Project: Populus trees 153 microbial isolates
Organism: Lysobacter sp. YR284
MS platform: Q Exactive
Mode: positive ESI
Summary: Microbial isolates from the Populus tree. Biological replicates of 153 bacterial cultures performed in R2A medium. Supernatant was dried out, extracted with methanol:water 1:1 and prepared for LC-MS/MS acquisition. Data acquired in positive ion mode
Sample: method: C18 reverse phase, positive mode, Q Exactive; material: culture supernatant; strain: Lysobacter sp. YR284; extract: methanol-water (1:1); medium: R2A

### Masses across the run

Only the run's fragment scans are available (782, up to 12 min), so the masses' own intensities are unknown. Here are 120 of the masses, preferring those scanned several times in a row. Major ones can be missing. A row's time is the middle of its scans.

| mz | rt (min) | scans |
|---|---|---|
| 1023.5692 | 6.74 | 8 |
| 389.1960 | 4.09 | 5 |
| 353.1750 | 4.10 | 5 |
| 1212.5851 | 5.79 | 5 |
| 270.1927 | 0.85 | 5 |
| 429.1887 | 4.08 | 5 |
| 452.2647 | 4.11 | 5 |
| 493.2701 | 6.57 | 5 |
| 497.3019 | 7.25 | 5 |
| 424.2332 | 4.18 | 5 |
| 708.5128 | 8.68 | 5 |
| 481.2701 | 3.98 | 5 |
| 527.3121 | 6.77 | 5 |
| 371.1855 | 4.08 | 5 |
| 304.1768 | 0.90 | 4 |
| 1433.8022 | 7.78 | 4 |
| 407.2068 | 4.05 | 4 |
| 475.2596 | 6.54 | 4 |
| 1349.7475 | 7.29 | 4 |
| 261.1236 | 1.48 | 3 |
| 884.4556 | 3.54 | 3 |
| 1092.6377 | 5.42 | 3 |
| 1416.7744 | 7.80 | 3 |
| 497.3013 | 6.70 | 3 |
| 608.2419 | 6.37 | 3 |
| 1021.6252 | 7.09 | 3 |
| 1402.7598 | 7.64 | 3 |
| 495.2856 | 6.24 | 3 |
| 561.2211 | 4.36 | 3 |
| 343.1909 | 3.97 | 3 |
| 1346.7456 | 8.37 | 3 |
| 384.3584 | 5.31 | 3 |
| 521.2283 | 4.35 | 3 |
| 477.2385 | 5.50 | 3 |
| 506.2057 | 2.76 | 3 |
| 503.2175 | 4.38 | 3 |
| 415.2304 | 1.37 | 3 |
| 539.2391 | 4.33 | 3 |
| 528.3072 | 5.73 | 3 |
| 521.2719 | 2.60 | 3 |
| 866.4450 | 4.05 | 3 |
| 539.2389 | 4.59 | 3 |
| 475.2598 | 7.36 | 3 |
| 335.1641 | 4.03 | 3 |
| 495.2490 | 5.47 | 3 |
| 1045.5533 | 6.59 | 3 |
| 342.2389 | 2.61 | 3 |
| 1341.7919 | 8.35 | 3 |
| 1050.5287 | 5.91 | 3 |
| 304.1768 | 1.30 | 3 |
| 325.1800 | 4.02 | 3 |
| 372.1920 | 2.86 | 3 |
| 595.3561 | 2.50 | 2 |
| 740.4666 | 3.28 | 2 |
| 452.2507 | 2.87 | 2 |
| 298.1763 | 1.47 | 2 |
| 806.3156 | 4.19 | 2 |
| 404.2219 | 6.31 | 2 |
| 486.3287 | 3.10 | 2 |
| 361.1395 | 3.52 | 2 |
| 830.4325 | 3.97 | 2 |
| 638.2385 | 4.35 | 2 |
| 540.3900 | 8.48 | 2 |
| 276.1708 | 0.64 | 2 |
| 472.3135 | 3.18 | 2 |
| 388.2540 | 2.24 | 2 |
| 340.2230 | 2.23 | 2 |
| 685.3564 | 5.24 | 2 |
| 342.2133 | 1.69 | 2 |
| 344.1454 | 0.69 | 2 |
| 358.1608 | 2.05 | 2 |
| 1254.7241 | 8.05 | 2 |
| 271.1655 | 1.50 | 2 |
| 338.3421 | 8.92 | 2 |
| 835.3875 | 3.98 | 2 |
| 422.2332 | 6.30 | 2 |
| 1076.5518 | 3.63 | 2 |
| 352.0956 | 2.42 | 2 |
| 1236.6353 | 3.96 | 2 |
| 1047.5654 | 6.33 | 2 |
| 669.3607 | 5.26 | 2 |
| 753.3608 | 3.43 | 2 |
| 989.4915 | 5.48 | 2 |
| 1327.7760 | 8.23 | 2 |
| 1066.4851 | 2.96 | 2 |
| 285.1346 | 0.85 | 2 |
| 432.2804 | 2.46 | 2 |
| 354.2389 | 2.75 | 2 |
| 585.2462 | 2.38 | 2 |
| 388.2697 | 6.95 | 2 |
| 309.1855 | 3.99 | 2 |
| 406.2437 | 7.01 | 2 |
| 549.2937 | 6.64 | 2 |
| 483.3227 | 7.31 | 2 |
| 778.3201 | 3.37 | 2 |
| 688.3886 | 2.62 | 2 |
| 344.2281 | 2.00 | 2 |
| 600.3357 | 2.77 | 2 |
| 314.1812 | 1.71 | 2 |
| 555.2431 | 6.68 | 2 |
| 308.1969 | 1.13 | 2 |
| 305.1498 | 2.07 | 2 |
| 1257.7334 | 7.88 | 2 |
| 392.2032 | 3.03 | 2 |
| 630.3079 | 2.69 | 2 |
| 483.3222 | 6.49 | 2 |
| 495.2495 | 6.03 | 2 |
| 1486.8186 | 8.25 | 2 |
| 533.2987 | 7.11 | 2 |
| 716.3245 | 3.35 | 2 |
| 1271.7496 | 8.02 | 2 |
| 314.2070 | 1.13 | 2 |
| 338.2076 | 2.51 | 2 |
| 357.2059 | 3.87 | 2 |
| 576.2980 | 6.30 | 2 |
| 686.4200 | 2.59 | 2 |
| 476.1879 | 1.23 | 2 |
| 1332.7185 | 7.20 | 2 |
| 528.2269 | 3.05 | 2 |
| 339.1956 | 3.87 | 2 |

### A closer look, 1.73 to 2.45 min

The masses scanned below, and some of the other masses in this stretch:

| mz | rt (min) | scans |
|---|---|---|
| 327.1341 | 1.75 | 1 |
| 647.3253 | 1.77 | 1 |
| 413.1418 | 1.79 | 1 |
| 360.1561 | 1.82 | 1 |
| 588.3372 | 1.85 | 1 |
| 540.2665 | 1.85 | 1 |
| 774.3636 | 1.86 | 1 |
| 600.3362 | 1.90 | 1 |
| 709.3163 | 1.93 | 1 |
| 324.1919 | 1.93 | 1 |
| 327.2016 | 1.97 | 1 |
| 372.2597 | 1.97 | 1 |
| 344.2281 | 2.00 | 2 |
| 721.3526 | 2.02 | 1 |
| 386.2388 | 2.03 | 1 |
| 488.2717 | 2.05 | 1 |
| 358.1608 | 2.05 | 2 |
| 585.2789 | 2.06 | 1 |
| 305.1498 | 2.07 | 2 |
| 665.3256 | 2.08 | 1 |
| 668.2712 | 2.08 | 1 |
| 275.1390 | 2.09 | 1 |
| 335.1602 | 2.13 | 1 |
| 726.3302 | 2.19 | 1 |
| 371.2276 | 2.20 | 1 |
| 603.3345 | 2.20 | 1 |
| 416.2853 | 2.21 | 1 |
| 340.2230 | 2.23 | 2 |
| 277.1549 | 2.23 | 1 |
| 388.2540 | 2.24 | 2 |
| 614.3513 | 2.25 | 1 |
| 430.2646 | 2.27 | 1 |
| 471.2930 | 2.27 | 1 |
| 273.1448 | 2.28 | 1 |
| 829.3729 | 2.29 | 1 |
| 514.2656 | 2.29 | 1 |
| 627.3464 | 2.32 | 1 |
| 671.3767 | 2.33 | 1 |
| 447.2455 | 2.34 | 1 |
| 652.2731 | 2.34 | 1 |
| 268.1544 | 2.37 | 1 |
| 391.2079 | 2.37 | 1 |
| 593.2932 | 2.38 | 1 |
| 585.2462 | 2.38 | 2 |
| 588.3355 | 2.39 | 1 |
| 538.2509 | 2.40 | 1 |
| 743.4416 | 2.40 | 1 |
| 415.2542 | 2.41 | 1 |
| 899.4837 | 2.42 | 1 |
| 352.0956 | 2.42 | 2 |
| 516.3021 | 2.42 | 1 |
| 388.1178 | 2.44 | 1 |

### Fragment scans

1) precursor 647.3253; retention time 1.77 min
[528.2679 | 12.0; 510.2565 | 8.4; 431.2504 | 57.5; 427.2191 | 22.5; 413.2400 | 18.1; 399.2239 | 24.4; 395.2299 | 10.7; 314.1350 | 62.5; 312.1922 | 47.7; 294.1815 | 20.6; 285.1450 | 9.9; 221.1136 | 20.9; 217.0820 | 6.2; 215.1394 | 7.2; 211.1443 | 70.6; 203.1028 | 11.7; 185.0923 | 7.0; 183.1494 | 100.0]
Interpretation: Tentative composition C27H47N6O12+. Another ion of the same compound would help confirm this.
Peak assignments: 183.1494 = C10H19N2O+; 185.0923 = C8H13N2O3+; 203.1028 = C8H15N2O4+; 211.1443 = C11H19N2O2+; 215.1394 = C10H19N2O3+; 217.0820 = C8H13N2O5+; 221.1136 = C8H17N2O5+; 294.1815 = C15H24N3O3+; 312.1922 = C15H26N3O4+; 314.1350 = C13H20N3O6+; 395.2299 = C19H31N4O5+; 528.2679 = C23H38N5O9+

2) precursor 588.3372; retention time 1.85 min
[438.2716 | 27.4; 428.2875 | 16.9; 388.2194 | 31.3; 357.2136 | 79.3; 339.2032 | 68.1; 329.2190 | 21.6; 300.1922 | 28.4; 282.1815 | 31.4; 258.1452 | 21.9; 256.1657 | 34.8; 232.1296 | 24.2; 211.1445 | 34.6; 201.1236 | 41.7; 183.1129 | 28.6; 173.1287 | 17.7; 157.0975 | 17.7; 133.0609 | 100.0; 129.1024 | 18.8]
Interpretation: Low-mass fragments fit 173.1287 C8H17N2O2+, 157.0975 C7H13N2O2+, 129.1024 C6H13N2O+.

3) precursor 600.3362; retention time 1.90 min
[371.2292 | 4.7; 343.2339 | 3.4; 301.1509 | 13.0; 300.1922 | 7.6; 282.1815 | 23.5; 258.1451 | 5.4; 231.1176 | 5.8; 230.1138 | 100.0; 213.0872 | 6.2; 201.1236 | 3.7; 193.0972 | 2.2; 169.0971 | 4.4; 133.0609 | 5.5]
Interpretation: Tentative composition C26H46N7O9+. Another ion of the same compound would help confirm this.
Peak assignments: 133.0609 = C4H9N2O3+; 169.0971 = C8H13N2O2+; 213.0872 = C9H13N2O4+; 230.1138 = C9H16N3O4+; 258.1451 = C11H20N3O4+; 282.1815 = C14H24N3O3+; 301.1509 = C12H21N4O5+

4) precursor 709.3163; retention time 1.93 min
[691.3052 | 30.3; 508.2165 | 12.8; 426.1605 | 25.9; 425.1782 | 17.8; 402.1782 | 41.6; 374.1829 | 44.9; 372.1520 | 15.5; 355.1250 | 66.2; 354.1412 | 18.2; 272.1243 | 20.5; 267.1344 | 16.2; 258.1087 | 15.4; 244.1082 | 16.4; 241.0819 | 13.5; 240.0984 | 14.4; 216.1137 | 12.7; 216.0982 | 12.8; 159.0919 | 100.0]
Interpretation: Formula candidates: C30H45N8O12+, score 0.14. Neutral losses: H2O to 691.3052. Low-mass fragments fit 159.0919 C10H11N2+.

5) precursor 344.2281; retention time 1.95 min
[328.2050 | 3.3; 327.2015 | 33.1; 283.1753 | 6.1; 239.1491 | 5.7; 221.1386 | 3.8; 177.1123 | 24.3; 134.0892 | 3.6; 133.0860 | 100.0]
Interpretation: [M+NH4]+ of C14H30O8: heptaethylene glycol, OCCOCCOCCOCCOCCOCCOCCO. Likely class: Organooxygen compounds.
Peak assignments: 133.0860 = C6H13O3+ from *CCOCCOCCO; 177.1123 = C8H17O4+ from *CCOCCOCCOCCO; 239.1491 = C10H23O6+ from *OCCOCCOCCOCCOCCO; 283.1753 = C12H27O7+ from *OCCOCCOCCOCCOCCOCCO; 327.2015 = C14H31O8+ (NH3 lost)
Candidates for C14H30O8 [M+NH4]+, with the chance of each: heptaethylene glycol, OCCOCCOCCOCCOCCOCCOCCO: 0.99; other: 0.01

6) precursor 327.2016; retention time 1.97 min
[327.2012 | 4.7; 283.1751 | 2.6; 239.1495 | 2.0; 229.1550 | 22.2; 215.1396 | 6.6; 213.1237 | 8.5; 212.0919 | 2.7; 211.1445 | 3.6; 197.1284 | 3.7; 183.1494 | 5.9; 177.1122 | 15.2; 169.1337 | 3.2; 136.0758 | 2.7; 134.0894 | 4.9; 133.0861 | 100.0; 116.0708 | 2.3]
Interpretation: Appears at about the same time as scan 5, and together they fit one molecule, C14H30O8, as [M+NH4]+ there and [M+H]+ here. heptaethylene glycol, OCCOCCOCCOCCOCCOCCOCCO or a close isomer (C14H30O8, [M+H]+). Likely class: Organooxygen compounds.
Peak assignments: 133.0861 = C6H13O3+; 177.1122 = C8H17O4+; 327.2012 = C14H31O8+ (precursor)
Candidates for C14H30O8 [M+H]+, with the chance of each: heptaethylene glycol, OCCOCCOCCOCCOCCOCCOCCO: 0.42; other: 0.58

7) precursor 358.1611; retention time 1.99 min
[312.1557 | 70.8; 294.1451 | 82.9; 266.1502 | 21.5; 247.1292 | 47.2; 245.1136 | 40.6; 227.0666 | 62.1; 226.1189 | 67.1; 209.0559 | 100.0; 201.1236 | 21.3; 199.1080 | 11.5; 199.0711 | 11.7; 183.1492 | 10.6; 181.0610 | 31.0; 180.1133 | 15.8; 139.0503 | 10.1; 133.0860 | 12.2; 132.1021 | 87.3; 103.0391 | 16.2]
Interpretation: Ion C15H24N3O7+, likely [M+H]+ of C15H23N3O7; structure open.
Peak assignments: 103.0391 = C4H7O3+; 132.1021 = C6H14NO2+; 133.0860 = C6H13O3+; 139.0503 = C6H7N2O2+; 180.1133 = C9H14N3O+; 181.0610 = C8H9N2O3+; 183.1492 = C10H19N2O+; 199.0711 = C8H11N2O4+; 199.1080 = C9H15N2O3+; 201.1236 = C9H17N2O3+; 209.0559 = C9H9N2O4+; 226.1189 = C10H16N3O3+; 227.0666 = C9H11N2O5+; 245.1136 = C10H17N2O5+; 247.1292 = C10H19N2O5+; 266.1502 = C13H20N3O3+ (C2H4O4 lost); 294.1451 = C14H20N3O4+ (CH2O2 + H2O lost); 312.1557 = C14H22N3O5+ (CH2O2 lost)

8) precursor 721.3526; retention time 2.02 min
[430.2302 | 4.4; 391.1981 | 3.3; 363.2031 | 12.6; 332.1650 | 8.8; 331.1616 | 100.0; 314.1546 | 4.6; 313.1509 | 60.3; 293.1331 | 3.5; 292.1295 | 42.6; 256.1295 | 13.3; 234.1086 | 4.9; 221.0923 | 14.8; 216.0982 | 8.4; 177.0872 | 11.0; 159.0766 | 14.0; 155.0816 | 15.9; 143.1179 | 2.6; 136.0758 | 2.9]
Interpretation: Tentative composition C32H49N8O11+.
Peak assignments: 155.0816 = C7H11N2O2+; 159.0766 = C6H11N2O3+; 177.0872 = C6H13N2O4+; 216.0982 = C8H14N3O4+; 221.0923 = C11H13N2O3+; 234.1086 = C8H16N3O5+; 256.1295 = C11H18N3O4+; 292.1295 = C14H18N3O4+; 313.1509 = C13H21N4O5+

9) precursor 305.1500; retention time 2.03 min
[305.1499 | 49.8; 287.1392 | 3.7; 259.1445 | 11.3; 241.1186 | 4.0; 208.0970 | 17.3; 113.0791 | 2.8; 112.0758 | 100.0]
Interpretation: Ion C16H21N2O4+, likely [M+H]+ of C16H20N2O4; structure open. Likely class: Carboxylic acids and derivatives.
Peak assignments: 112.0758 = C6H10NO+; 208.0970 = C11H14NO3+ (C5H7NO lost); 259.1445 = C15H19N2O2+ (CH2O2 lost); 305.1499 = C16H21N2O4+ (precursor)
Candidates for C16H20N2O4 [M+H]+, with the chance of each: CC(=O)N1CCCC1C(=O)NC(Cc1ccccc1)C(=O)O: 0.23; CC(=O)NC(Cc1ccccc1)C(=O)N1CCCC1C(=O)O: 0.04; other: 0.73

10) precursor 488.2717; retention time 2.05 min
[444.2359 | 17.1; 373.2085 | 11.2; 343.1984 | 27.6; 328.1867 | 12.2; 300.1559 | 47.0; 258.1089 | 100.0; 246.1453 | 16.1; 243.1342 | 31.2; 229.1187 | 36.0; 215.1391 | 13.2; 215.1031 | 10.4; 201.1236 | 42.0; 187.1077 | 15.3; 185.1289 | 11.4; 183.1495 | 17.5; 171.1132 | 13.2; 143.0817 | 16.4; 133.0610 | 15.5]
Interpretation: Ion C21H38N5O8+, likely [M+H]+ of C21H37N5O8; structure open.
Peak assignments: 133.0610 = C4H9N2O3+; 143.0817 = C6H11N2O2+; 171.1132 = C8H15N2O2+; 183.1495 = C10H19N2O+; 185.1289 = C9H17N2O2+; 187.1077 = C8H15N2O3+; 201.1236 = C9H17N2O3+; 215.1031 = C9H15N2O4+; 215.1391 = C10H19N2O3+; 229.1187 = C10H17N2O4+; 243.1342 = C11H19N2O4+; 246.1453 = C10H20N3O4+; 258.1089 = C10H16N3O5+; 300.1559 = C13H22N3O5+; 328.1867 = C15H26N3O5+; 343.1984 = C15H27N4O5+; 373.2085 = C16H29N4O6+; 444.2359 = C20H34N3O8+ (CH4N2 lost)

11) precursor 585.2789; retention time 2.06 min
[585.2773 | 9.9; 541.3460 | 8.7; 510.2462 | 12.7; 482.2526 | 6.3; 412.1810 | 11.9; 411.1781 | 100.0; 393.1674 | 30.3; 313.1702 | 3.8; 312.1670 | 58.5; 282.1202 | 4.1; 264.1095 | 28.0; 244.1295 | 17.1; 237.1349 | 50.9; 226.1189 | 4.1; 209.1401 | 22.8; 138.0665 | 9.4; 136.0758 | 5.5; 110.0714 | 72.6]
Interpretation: Tentative composition C27H37N8O7+.
Peak assignments: 110.0714 = C5H8N3+; 136.0758 = C8H10NO+; 138.0665 = C6H8N3O+; 209.1401 = C10H17N4O+; 226.1189 = C10H16N3O3+; 237.1349 = C11H17N4O2+; 244.1295 = C10H18N3O4+; 264.1095 = C11H14N5O3+; 282.1202 = C11H16N5O4+; 312.1670 = C13H22N5O4+; 411.1781 = C20H23N6O4+; 482.2526 = C24H32N7O4+; 510.2462 = C25H32N7O5+ (C2H5NO2 lost); 585.2773 = C27H37N8O7+ (precursor)

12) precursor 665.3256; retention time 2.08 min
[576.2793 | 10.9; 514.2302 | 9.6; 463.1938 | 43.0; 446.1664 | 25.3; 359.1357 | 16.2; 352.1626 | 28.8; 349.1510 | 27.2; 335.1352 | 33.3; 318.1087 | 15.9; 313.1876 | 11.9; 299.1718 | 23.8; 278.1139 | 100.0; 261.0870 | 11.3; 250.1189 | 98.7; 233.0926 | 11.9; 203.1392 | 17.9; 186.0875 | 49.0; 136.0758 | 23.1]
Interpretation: Ion C29H45N8O10+, likely [M+H]+ of C29H44N8O10; structure open. Likely class: Polypeptides.
Peak assignments: 136.0758 = C8H10NO+; 186.0875 = C7H12N3O3+; 203.1392 = C9H19N2O3+; 233.0926 = C12H13N2O3+; 250.1189 = C12H16N3O3+; 261.0870 = C13H13N2O4+; 278.1139 = C13H16N3O4+; 318.1087 = C15H16N3O5+; 352.1626 = C15H22N5O5+; 446.1664 = C20H24N5O7+; 463.1938 = C20H27N6O7+; 514.2302 = C25H32N5O7+; 576.2793 = C26H38N7O8+ (C3H7NO2 lost)

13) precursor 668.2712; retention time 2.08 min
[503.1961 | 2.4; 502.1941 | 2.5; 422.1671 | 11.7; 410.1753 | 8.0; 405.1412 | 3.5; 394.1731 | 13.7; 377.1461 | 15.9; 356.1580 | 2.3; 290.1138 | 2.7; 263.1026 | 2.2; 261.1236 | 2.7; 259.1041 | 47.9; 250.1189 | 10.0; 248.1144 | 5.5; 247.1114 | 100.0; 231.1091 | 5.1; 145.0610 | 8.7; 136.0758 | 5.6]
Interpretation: Ion C28H42N7O10S+, likely [M+H]+ of C28H41N7O10S; structure open. Likely class: Polypeptides.
Peak assignments: 136.0758 = C8H10NO+; 145.0610 = C5H9N2O3+; 231.1091 = C8H15N4O4+; 250.1189 = C12H16N3O3+; 259.1041 = C9H15N4O5+

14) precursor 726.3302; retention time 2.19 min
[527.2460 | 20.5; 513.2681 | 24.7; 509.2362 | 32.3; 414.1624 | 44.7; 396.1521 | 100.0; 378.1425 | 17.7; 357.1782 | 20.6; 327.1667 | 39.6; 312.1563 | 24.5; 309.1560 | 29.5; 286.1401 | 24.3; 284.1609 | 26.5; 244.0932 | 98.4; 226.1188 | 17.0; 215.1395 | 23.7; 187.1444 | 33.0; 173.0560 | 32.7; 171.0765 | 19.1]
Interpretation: Low-mass fragments fit 173.0560 C6H9N2O4+, 171.0765 C7H11N2O3+.

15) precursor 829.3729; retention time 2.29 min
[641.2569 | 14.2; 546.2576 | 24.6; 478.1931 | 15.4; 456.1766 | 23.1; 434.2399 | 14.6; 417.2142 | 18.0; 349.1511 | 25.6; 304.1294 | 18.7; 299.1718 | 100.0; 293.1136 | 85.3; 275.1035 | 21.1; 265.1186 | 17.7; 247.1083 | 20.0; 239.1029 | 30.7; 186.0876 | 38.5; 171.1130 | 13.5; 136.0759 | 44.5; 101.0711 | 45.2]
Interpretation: Ion C38H53N8O13+, likely [M+H]+ of C38H52N8O13; structure open. Likely class: Polypeptides.
Peak assignments: 101.0711 = C4H9N2O+; 136.0759 = C8H10NO+; 171.1130 = C8H15N2O2+; 186.0876 = C7H12N3O3+; 239.1029 = C11H15N2O4+; 247.1083 = C13H15N2O3+; 265.1186 = C13H17N2O4+; 293.1136 = C14H17N2O5+; 304.1294 = C15H18N3O4+; 641.2569 = C30H37N6O10+

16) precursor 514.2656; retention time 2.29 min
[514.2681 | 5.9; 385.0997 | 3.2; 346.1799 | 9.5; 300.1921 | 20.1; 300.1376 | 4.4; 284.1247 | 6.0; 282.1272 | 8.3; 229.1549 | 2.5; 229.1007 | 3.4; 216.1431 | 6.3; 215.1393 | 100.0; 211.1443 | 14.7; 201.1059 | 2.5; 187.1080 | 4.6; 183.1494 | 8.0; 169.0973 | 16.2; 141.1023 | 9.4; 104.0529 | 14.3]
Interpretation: Low-mass fragments fit 169.0973 C8H13N2O2+, 141.1023 C7H13N2O+.

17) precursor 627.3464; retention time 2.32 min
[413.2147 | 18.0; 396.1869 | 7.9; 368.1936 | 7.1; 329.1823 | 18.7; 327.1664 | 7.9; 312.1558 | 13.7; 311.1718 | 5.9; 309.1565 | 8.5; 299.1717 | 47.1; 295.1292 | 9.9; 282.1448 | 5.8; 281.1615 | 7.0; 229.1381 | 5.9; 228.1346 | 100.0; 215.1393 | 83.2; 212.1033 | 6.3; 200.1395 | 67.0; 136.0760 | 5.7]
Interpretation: Low-mass fragments fit 136.0760 C8H10NO+.

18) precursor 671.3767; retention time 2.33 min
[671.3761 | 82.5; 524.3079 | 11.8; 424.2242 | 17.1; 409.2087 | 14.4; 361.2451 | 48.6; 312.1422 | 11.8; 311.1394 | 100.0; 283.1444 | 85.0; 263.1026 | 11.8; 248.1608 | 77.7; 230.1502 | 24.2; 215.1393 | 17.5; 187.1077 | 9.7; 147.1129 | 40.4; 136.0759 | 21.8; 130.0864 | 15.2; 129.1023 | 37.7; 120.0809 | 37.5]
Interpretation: Ion C34H51N6O8+, likely [M+H]+ of C34H50N6O8; structure open. Likely class: Polypeptides.
Peak assignments: 120.0809 = C8H10N+; 129.1023 = C6H13N2O+; 130.0864 = C6H12NO2+; 136.0759 = C8H10NO+; 147.1129 = C6H15N2O2+; 187.1077 = C8H15N2O3+; 215.1393 = C10H19N2O3+; 230.1502 = C10H20N3O3+; 248.1608 = C10H22N3O4+; 263.1026 = C13H15N2O4+; 283.1444 = C17H19N2O2+; 311.1394 = C18H19N2O3+; 361.2451 = C16H33N4O5+; 409.2087 = C19H29N4O6+; 424.2242 = C24H30N3O4+; 524.3079 = C25H42N5O7+; 671.3761 = C34H51N6O8+ (precursor)
Candidates for C34H50N6O8 [M+H]+, with the chance of each: CC(C)CC(NC(=O)C(Cc1ccc(O)cc1)NC(=O)C(N)Cc1ccccc1)C(=O)NC(C(=O)NC(CCCCN)C(=O)O)C(C)O (in silico): 0.19; other: 0.81

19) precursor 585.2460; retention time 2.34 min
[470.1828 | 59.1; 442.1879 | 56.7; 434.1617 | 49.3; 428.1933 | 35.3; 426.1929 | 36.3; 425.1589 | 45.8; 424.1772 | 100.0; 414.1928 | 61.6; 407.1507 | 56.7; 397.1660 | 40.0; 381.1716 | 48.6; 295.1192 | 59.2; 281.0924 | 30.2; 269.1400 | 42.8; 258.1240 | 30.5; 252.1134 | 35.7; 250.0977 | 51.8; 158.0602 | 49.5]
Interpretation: Ion C31H33N6O6+, likely [M+H]+ of C31H32N6O6; structure open.
Peak assignments: 158.0602 = C10H8NO+; 250.0977 = C15H12N3O+; 252.1134 = C15H14N3O+; 258.1240 = C14H16N3O2+; 269.1400 = C15H17N4O+; 281.0924 = C16H13N2O3+; 295.1192 = C16H15N4O2+; 381.1716 = C24H21N4O+; 425.1589 = C22H23N3O6+•; 428.1933 = C21H26N5O5+; 442.1879 = C25H24N5O3+; 470.1828 = C26H24N5O4+

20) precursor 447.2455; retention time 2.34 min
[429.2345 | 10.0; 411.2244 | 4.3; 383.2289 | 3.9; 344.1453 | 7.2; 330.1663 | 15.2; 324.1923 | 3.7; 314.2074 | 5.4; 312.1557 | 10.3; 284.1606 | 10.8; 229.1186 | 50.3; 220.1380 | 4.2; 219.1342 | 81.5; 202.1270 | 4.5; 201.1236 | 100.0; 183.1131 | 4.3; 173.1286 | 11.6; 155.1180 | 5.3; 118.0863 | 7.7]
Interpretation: Ion C19H35N4O8+, likely [M+H]+ of C19H34N4O8; structure open.
Peak assignments: 118.0863 = C5H12NO2+; 155.1180 = C8H15N2O+; 173.1286 = C8H17N2O2+; 183.1131 = C9H15N2O2+; 201.1236 = C9H17N2O3+; 219.1342 = C9H19N2O4+; 229.1186 = C10H17N2O4+; 284.1606 = C13H22N3O4+; 312.1557 = C14H22N3O5+; 314.2074 = C15H28N3O4+; 330.1663 = C14H24N3O6+; 344.1453 = C14H22N3O7+; 411.2244 = C19H31N4O6+ (2 H2O lost); 429.2345 = C19H33N4O7+ (H2O lost)

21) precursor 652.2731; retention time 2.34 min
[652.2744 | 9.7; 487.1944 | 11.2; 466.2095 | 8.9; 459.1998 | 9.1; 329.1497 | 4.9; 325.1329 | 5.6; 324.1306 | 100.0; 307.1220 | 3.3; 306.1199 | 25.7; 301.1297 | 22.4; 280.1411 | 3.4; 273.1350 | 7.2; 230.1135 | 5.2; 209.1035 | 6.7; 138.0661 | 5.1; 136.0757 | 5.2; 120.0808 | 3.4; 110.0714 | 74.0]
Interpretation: Low-mass fragments fit 138.0661 C6H8N3O+, 136.0757 C8H10NO+, 110.0714 C5H8N3+.

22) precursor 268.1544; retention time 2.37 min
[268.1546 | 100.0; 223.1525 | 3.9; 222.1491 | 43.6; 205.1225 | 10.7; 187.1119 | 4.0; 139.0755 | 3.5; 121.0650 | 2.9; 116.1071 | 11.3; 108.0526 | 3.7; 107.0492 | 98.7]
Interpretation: Ion C14H22NO4+, likely [M+H]+ of C14H21NO4; structure open.
Peak assignments: 107.0492 = C7H7O+; 116.1071 = C6H14NO+; 187.1119 = C13H15O+; 205.1225 = C13H17O2+ (CH5NO2 lost); 222.1491 = C13H20NO2+ (CH2O2 lost); 268.1546 = C14H22NO4+ (precursor)

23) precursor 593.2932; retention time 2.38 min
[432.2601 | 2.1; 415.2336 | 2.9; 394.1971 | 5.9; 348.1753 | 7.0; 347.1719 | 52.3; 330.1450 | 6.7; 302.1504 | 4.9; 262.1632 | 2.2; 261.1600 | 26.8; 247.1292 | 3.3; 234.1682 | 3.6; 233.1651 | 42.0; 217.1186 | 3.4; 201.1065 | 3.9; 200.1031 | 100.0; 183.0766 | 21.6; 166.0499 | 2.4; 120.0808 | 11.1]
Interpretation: Ion formula C25H42N6NaO9+; adduct and structure open. Another ion of the same compound would help confirm this.
Peak assignments: 120.0808 = C8H10N+; 183.0766 = C8H11N2O3+; 200.1031 = C8H14N3O3+; 233.1651 = C14H21N2O+; 261.1600 = C15H21N2O2+; 302.1504 = C16H20N3O3+; 330.1450 = C17H20N3O4+; 347.1719 = C17H23N4O4+; 394.1971 = C19H28N3O6+

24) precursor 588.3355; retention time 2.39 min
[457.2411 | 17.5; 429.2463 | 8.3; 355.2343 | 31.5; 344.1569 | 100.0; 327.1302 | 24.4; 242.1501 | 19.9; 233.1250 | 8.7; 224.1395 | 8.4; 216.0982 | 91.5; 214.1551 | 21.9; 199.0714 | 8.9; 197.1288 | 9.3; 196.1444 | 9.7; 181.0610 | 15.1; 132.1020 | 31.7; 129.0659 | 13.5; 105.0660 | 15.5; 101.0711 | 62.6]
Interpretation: Ion C25H46N7O9+, likely [M+H]+ of C25H45N7O9; structure open. Likely class: Carboxylic acids and derivatives.
Peak assignments: 101.0711 = C4H9N2O+; 105.0660 = C3H9N2O2+; 129.0659 = C5H9N2O2+; 132.1020 = C6H14NO2+; 181.0610 = C8H9N2O3+; 196.1444 = C10H18N3O+; 197.1288 = C10H17N2O2+; 199.0714 = C8H11N2O4+; 214.1551 = C10H20N3O2+; 216.0982 = C8H14N3O4+; 224.1395 = C11H18N3O2+; 233.1250 = C8H17N4O4+; 242.1501 = C11H20N3O3+; 327.1302 = C13H19N4O6+; 344.1569 = C13H22N5O6+; 429.2463 = C18H33N6O6+; 457.2411 = C19H33N6O7+

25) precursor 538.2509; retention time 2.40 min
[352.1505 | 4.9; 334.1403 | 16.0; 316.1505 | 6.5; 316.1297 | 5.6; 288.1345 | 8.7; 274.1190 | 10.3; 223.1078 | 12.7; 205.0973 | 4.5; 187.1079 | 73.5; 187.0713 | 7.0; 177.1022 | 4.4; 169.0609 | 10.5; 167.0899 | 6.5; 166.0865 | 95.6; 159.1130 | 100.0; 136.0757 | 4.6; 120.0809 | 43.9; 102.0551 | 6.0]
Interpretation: Ion C24H36N5O9+, likely [M+H]+ of C24H35N5O9; structure open. Likely class: Polypeptides.
Peak assignments: 102.0551 = C4H8NO2+; 120.0809 = C8H10N+; 136.0757 = C8H10NO+; 159.1130 = C7H15N2O2+; 166.0865 = C9H12NO2+; 169.0609 = C7H9N2O3+; 177.1022 = C10H13N2O+; 187.0713 = C7H11N2O4+; 187.1079 = C8H15N2O3+; 205.0973 = C11H13N2O2+; 223.1078 = C11H15N2O3+; 274.1190 = C14H16N3O3+; 288.1345 = C15H18N3O3+; 316.1297 = C16H18N3O4+; 316.1505 = C13H22N3O6+; 334.1403 = C16H20N3O5+; 352.1505 = C16H22N3O6+

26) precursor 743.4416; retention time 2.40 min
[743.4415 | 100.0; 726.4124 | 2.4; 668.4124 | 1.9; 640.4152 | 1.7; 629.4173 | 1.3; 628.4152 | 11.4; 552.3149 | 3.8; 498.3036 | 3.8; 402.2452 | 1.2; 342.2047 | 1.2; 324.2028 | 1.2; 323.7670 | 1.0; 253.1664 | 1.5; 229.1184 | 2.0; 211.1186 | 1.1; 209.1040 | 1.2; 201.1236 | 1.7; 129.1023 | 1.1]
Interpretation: Formula candidates: C36H63N4O12+, score 0.16; C40H63N4O7S+, score 0.15. Low-mass fragments fit 129.1023 C6H13N2O+.

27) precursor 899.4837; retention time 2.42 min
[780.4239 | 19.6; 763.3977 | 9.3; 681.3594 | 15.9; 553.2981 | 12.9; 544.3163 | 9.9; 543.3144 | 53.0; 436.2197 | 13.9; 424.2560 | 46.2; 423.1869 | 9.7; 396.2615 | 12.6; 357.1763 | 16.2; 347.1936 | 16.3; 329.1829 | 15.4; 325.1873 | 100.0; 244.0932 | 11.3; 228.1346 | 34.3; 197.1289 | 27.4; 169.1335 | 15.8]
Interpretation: Low-mass fragments fit 169.1335 C9H17N2O+.

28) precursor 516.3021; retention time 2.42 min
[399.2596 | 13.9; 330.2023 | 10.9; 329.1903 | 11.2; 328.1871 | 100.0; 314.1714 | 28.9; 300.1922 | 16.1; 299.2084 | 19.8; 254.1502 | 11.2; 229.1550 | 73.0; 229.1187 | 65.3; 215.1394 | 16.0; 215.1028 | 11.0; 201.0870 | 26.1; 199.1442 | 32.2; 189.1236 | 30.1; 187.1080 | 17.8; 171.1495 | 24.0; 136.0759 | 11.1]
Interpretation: Ion C23H42N5O8+, likely [M+H]+ of C23H41N5O8; structure open. Likely class: Carboxylic acids and derivatives.
Peak assignments: 136.0759 = C8H10NO+; 171.1495 = C9H19N2O+; 187.1080 = C8H15N2O3+; 189.1236 = C8H17N2O3+; 199.1442 = C10H19N2O2+; 201.0870 = C8H13N2O4+; 215.1028 = C9H15N2O4+; 215.1394 = C10H19N2O3+; 229.1187 = C10H17N2O4+; 229.1550 = C11H21N2O3+; 254.1502 = C12H20N3O3+; 299.2084 = C14H27N4O3+; 300.1922 = C14H26N3O4+; 314.1714 = C14H24N3O5+; 328.1871 = C15H26N3O5+; 330.2023 = C15H28N3O5+; 399.2596 = C19H35N4O5+

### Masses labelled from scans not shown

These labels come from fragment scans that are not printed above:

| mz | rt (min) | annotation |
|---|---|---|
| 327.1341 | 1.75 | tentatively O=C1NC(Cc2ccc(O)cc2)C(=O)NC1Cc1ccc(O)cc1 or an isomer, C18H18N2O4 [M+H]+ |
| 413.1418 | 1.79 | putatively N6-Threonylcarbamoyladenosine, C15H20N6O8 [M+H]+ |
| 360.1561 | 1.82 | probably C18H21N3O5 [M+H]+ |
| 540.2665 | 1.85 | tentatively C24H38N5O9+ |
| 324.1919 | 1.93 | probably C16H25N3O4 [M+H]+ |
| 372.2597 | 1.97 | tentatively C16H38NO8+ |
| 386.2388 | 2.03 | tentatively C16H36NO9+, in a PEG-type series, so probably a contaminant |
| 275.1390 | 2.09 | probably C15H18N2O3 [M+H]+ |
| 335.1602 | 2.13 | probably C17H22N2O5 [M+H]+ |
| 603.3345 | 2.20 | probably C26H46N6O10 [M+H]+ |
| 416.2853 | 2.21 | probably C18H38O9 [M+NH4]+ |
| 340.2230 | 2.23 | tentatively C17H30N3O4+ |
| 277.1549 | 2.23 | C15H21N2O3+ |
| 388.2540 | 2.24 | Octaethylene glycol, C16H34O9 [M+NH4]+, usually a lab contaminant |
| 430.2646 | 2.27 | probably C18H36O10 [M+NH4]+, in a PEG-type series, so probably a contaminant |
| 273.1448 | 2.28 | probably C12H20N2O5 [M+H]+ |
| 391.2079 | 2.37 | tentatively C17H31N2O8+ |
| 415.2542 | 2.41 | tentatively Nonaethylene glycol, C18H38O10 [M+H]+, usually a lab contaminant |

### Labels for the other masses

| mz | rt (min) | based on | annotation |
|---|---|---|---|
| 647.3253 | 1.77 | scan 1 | tentatively C27H47N6O12+ |
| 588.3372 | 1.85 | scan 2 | unlabelled |
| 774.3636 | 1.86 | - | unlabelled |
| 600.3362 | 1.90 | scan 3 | tentatively C26H46N7O9+ |
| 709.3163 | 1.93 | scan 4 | unlabelled |
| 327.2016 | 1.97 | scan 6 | heptaethylene glycol or an isomer, C14H30O8 [M+H]+, usually a lab contaminant |
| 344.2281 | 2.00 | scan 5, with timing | probably [M+NH4]+ of the molecule that gives 327.2016 (heptaethylene glycol or an isomer), usually a lab contaminant |
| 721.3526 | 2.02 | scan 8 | tentatively C32H49N8O11+ |
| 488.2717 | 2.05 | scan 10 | probably C21H37N5O8 [M+H]+ |
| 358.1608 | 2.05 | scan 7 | probably C15H23N3O7 [M+H]+ |
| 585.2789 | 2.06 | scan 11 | tentatively C27H37N8O7+ |
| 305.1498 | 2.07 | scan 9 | probably C16H20N2O4 [M+H]+ |
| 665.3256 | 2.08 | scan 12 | probably C29H44N8O10 [M+H]+ |
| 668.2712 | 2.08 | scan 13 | probably C28H41N7O10S [M+H]+ |
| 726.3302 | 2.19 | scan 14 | unlabelled |
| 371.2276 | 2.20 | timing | probably [M+H]+ of the molecule that gives 388.2540 (Octaethylene glycol), usually a lab contaminant |
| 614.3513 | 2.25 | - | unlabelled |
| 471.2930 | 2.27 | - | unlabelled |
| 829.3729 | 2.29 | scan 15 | probably C38H52N8O13 [M+H]+ |
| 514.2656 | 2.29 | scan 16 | unlabelled |
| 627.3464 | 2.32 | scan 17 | unlabelled |
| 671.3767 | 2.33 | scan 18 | probably C34H50N6O8 [M+H]+ |
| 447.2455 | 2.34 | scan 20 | probably C19H34N4O8 [M+H]+ |
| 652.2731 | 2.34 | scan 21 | unlabelled |
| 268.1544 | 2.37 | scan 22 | probably C14H21NO4 [M+H]+ |
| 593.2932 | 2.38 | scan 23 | probably C25H42N6NaO9+ |
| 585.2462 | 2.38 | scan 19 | probably C31H32N6O6 [M+H]+ |
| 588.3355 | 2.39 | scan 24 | probably C25H45N7O9 [M+H]+ |
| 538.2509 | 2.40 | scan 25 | probably C24H35N5O9 [M+H]+ |
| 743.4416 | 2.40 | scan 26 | unlabelled |
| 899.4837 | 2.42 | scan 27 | unlabelled |
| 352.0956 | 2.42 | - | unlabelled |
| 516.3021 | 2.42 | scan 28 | probably C23H41N5O8 [M+H]+ |
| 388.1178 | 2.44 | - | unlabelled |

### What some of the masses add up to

- At 1.97 min, 2 masses probably come from one molecule, heptaethylene glycol or an isomer (C14H30O8), usually a lab contaminant: 327.2016 [M+H]+ and 344.2281 [M+NH4]+.
- At 2.24 min, 2 masses probably come from one molecule, Octaethylene glycol (C16H34O9), usually a lab contaminant: 388.2540 [M+NH4]+ and 371.2276 [M+H]+.